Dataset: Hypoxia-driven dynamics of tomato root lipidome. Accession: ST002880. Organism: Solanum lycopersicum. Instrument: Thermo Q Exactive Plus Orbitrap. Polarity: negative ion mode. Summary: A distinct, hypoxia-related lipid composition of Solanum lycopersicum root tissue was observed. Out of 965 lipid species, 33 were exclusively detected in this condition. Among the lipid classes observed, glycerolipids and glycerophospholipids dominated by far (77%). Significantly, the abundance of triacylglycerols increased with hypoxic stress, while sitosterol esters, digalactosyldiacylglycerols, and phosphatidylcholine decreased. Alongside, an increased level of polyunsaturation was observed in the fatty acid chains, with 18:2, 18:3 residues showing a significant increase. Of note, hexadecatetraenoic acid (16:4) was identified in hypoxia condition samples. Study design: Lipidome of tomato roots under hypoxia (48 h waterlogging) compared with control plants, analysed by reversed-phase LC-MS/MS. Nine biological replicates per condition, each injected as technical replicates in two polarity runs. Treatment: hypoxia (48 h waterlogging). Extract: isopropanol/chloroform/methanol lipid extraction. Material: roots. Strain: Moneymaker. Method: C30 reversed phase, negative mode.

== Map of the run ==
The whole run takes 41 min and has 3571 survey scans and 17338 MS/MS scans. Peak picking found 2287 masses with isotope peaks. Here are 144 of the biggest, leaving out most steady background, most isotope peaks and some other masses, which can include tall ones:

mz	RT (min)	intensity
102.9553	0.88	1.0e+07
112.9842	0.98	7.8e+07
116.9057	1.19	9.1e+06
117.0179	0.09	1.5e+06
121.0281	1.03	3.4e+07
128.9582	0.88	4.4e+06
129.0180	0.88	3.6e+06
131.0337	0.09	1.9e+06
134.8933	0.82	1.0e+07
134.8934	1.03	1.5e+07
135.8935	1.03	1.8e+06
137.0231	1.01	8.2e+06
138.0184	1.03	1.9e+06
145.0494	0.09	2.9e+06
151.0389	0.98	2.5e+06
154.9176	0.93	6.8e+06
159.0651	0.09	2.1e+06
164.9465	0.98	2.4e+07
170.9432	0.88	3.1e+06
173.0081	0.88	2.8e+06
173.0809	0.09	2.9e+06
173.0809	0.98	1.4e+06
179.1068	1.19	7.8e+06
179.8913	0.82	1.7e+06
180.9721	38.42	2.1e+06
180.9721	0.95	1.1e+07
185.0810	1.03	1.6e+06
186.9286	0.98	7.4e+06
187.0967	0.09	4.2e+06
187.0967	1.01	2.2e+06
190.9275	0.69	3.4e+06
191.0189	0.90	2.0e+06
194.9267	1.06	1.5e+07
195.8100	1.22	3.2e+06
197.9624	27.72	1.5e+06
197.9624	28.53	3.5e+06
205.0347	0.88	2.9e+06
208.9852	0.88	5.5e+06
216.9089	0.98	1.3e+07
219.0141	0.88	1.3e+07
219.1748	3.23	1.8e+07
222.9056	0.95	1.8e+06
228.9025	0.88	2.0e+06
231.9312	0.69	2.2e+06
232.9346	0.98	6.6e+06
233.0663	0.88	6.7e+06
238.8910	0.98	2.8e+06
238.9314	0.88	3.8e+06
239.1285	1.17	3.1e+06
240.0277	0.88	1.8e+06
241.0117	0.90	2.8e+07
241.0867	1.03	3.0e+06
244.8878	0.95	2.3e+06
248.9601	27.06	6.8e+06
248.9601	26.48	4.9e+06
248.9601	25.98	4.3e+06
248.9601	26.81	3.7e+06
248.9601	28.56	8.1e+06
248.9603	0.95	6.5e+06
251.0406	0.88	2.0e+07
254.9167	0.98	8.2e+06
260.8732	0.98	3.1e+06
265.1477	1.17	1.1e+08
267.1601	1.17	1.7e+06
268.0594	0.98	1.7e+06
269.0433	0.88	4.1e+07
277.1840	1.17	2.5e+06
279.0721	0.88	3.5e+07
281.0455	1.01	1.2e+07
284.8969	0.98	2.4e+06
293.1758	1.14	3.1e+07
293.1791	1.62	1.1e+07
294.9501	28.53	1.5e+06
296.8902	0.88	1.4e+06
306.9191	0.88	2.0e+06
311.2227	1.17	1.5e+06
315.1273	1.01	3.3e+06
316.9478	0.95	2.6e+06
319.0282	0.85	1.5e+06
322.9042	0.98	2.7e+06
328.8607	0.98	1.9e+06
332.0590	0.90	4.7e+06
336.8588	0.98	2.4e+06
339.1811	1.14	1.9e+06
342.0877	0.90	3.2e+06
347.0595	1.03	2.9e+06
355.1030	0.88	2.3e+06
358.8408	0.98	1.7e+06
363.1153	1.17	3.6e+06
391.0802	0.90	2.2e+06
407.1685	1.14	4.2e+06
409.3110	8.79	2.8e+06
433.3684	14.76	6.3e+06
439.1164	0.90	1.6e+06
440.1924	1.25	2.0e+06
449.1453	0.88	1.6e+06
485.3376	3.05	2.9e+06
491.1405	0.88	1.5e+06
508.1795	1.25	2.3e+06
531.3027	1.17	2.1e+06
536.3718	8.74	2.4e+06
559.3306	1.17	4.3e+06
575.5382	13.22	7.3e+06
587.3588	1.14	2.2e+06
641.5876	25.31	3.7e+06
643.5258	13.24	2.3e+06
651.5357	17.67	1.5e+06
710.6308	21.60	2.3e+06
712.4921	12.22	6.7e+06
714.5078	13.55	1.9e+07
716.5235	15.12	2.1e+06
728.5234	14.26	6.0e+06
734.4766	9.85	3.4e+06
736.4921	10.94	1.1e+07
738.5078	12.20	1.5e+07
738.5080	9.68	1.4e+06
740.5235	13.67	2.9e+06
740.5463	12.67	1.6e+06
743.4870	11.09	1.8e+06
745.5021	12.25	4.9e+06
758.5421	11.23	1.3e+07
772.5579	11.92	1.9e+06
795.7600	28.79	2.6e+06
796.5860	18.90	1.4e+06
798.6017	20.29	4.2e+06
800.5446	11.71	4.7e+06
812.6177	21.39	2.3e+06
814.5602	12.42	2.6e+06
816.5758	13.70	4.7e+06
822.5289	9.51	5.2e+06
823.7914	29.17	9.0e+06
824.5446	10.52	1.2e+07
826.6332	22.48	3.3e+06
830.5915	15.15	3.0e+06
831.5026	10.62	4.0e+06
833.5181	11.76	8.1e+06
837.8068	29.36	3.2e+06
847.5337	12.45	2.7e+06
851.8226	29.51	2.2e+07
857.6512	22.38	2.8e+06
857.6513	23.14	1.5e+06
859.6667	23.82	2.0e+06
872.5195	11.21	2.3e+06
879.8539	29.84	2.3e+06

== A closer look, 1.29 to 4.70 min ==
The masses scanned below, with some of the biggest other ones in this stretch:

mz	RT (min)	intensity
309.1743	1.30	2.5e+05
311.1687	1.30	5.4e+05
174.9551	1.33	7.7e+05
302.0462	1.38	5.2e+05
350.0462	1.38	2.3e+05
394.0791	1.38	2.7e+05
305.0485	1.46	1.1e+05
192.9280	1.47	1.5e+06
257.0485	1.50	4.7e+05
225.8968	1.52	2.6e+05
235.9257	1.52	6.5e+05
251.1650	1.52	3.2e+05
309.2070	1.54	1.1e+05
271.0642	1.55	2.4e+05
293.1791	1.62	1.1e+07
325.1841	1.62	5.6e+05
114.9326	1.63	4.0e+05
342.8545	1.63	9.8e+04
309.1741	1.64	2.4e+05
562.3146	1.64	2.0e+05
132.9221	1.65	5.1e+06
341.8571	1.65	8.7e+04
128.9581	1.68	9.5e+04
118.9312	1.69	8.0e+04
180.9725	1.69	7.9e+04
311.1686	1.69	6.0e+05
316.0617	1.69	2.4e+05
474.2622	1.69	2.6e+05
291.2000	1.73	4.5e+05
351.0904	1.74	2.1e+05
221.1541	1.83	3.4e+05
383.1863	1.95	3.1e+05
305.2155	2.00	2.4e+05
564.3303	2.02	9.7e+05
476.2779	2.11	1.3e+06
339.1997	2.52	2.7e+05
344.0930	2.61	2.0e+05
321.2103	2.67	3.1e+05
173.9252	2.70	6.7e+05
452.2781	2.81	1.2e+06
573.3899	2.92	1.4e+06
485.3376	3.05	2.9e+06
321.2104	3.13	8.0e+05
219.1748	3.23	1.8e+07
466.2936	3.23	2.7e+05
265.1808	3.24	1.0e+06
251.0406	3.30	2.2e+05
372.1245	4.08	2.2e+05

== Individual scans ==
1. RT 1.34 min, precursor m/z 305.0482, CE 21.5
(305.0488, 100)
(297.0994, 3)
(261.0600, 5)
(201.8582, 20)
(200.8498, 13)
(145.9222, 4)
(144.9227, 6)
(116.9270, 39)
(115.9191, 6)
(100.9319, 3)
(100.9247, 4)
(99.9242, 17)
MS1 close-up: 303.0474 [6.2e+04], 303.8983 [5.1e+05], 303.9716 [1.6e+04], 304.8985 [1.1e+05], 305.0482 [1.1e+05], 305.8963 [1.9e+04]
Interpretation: Reads as inorganic or metal-containing ion. The spectrum may be mixed.

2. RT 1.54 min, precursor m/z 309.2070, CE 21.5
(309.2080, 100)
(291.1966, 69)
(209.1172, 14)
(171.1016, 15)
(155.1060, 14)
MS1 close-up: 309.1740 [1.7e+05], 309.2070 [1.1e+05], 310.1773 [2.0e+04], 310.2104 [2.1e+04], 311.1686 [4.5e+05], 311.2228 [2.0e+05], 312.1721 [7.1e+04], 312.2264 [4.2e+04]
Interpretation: Likely formula C18H30O4 ([M-H]-, ion C18H29O4-).
Peaks: 309.2080 precursor | 291.1966 C18H27O3- | 209.1172 C12H17O3- | 171.1016 C9H15O3-

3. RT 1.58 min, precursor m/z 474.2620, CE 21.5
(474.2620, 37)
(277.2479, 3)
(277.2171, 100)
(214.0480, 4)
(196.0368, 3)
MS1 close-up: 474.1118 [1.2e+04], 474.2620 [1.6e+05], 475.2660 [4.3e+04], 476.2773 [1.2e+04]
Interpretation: LPE 18:3, C23H42NO7P, [M-H]-; lysophosphatidylethanolamine by its class-specific fragments.
Peaks: 474.2620 precursor | 277.2171 C18H29O2-

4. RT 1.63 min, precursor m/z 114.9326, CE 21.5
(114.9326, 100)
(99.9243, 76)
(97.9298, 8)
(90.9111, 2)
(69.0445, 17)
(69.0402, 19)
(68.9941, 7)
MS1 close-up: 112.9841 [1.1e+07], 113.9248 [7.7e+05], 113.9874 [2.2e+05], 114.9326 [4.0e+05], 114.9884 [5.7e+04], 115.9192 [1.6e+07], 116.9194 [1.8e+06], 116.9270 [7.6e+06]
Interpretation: Reads as inorganic or metal-containing ion. A better scan would help confirm this.

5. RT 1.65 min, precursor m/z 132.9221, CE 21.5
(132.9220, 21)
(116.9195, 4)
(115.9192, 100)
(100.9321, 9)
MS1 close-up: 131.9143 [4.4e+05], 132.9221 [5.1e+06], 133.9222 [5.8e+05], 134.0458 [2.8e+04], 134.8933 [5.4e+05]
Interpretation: Reads as inorganic or metal-containing ion. A better scan would help confirm this.

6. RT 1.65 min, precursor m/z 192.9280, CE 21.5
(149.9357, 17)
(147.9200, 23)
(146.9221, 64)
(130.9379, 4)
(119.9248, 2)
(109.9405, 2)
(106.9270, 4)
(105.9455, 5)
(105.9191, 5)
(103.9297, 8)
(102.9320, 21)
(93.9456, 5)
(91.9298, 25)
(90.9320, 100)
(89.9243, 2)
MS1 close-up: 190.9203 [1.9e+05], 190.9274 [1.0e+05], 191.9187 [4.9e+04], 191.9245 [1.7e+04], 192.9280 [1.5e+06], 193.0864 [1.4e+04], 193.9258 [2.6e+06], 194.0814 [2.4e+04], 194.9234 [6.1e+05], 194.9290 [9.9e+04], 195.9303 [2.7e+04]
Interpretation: Reads as inorganic or metal-containing ion.

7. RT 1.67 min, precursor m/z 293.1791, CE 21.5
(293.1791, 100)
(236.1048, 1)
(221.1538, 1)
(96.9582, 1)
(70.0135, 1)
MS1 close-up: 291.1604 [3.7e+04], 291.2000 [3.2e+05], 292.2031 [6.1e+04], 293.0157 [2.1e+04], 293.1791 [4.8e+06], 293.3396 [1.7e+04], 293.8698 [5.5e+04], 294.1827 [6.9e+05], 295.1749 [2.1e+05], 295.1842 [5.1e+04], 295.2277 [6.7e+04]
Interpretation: Tentatively Myristyl sulfate, CCCCCCCCCCCCCCOS(=O)(=O)O or a related isomer (C14H30O4S, [M-H]-).

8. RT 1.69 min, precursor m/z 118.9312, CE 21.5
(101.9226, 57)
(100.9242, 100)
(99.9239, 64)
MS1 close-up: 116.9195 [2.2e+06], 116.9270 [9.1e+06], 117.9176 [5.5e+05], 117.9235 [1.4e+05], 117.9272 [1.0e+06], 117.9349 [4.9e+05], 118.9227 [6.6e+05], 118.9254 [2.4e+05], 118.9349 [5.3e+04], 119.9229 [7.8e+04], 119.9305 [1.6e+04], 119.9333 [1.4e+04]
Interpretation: Reads as inorganic or metal-containing ion. The spectrum may be mixed.

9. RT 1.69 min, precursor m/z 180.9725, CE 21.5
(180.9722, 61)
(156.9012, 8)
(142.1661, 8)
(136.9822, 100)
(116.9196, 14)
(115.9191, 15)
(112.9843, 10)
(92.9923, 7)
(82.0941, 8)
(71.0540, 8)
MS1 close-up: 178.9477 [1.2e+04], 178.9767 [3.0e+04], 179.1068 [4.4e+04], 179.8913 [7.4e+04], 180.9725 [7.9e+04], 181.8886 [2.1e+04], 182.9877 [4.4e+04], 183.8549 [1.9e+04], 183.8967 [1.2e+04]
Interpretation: Reads as inorganic or metal-containing ion.

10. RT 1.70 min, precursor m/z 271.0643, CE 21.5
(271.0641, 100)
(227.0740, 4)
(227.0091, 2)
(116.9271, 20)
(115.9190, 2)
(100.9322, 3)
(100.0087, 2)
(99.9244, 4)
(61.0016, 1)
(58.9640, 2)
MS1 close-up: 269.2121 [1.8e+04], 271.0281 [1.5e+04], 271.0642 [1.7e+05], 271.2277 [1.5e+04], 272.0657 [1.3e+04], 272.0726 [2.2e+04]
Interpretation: Reads as inorganic or metal-containing ion.

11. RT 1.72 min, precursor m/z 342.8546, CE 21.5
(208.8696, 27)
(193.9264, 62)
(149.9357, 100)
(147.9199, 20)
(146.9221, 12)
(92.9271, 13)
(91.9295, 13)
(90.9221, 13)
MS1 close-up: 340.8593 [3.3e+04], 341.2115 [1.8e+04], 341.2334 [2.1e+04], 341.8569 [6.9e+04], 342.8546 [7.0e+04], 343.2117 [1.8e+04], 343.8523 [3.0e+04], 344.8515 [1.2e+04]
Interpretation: Reads as inorganic or metal-containing ion.

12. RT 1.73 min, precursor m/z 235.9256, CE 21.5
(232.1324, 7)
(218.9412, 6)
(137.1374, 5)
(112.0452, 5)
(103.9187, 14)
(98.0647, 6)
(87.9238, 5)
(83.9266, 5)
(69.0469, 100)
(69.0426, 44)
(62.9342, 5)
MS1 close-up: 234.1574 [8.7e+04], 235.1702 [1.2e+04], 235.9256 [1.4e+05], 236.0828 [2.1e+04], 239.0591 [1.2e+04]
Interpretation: Reads as inorganic or metal-containing ion. A better scan would help confirm this.

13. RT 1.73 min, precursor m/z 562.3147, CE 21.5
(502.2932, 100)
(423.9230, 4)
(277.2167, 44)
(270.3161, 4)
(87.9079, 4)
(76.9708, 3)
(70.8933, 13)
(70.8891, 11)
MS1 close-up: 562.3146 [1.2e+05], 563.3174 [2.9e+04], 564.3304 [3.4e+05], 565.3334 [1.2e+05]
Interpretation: Lipid: LPC 18:3 (C26H48NO7P, [M+HCOO]-). The chain is known only by its carbons and double bonds.
Peaks: 502.2932 C25H45NO7P- | 277.2167 C18H29O2- | 270.3161 C18H40N-

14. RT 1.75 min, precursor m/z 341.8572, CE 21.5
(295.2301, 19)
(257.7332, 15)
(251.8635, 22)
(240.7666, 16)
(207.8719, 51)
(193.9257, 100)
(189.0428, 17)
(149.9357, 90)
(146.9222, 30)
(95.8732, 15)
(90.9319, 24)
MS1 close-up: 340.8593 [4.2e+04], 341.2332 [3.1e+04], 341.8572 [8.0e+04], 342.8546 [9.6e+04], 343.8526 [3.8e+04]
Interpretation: Reads as inorganic or metal-containing ion.

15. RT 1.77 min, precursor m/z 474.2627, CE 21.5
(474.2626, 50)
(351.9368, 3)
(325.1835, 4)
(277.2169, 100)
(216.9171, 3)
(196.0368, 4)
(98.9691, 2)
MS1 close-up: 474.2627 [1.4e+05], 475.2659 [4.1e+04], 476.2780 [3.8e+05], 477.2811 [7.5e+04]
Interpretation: LPE 18:3, C23H42NO7P, [M-H]-; lysophosphatidylethanolamine by its class-specific fragments. Double-bond position and branching are not determined.
Peaks: 474.2626 precursor | 277.2169 C18H29O2- | 196.0368 C5H11NO5P-

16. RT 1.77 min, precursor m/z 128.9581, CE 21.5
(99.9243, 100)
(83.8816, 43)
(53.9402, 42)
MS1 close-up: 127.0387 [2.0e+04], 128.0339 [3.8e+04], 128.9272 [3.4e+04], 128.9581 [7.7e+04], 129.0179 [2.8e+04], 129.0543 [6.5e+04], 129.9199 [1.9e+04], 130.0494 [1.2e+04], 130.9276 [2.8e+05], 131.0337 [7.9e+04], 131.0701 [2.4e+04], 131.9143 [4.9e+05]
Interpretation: Reads as inorganic or metal-containing ion. A better scan would help confirm this. The spectrum may be mixed.

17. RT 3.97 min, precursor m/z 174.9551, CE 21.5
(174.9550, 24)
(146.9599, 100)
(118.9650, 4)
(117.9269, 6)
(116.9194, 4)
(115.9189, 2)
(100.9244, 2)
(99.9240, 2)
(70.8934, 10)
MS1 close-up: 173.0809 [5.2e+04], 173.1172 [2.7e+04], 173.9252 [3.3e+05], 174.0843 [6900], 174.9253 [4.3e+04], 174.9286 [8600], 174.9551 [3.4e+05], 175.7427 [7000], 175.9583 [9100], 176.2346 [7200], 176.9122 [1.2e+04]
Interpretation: Reads as inorganic or metal-containing ion.

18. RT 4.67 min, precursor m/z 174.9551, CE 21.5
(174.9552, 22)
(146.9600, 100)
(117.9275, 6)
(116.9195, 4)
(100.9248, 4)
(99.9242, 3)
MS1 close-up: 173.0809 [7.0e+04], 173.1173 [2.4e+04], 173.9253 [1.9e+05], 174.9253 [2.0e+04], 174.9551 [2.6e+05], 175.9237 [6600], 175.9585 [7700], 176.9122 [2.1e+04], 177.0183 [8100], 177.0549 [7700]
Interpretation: Reads as inorganic or metal-containing ion.

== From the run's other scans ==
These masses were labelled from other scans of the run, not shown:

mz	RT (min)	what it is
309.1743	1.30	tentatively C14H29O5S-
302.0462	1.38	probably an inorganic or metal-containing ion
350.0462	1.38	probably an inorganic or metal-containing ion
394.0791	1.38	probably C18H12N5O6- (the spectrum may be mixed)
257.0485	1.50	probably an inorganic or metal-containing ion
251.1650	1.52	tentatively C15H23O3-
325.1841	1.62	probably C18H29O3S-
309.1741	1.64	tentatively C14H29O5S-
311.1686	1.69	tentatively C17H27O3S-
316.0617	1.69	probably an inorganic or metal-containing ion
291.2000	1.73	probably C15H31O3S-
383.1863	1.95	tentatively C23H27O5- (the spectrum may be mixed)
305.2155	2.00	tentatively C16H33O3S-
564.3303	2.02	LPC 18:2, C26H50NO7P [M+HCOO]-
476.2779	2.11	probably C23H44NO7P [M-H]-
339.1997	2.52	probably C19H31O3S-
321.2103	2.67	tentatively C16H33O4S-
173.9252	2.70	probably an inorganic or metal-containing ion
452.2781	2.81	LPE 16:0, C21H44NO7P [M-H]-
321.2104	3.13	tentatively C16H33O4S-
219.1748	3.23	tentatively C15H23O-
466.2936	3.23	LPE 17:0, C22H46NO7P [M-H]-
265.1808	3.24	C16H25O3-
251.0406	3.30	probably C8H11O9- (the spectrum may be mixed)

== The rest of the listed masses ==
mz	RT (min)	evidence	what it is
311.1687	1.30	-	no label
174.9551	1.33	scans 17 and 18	probably an inorganic or metal-containing ion
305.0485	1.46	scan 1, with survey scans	probably an isotope peak of 302.0462
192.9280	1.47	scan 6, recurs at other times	probably an inorganic or metal-containing ion (perhaps background, or a peak's tail)
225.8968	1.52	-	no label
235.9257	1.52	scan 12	probably an inorganic or metal-containing ion
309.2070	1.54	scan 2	probably C18H30O4 [M-H]-
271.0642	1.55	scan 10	probably an inorganic or metal-containing ion
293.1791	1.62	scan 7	tentatively Myristyl sulfate or an isomer, C14H30O4S [M-H]-, usually a lab contaminant
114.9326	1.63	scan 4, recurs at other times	probably an inorganic or metal-containing ion (perhaps background, or a peak's tail)
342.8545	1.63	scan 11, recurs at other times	probably an inorganic or metal-containing ion (perhaps background, or a peak's tail)
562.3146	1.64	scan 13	LPC 18:3, C26H48NO7P [M+HCOO]-
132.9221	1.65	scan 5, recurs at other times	probably an inorganic or metal-containing ion (perhaps background, or a peak's tail)
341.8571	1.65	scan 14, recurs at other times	probably an inorganic or metal-containing ion (perhaps background, or a peak's tail)
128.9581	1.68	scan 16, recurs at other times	probably an inorganic or metal-containing ion (perhaps background, or a peak's tail)
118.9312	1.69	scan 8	probably an inorganic or metal-containing ion
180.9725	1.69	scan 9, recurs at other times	probably an inorganic or metal-containing ion (perhaps background, or a peak's tail)
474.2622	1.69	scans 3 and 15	LPE 18:3, C23H42NO7P [M-H]-
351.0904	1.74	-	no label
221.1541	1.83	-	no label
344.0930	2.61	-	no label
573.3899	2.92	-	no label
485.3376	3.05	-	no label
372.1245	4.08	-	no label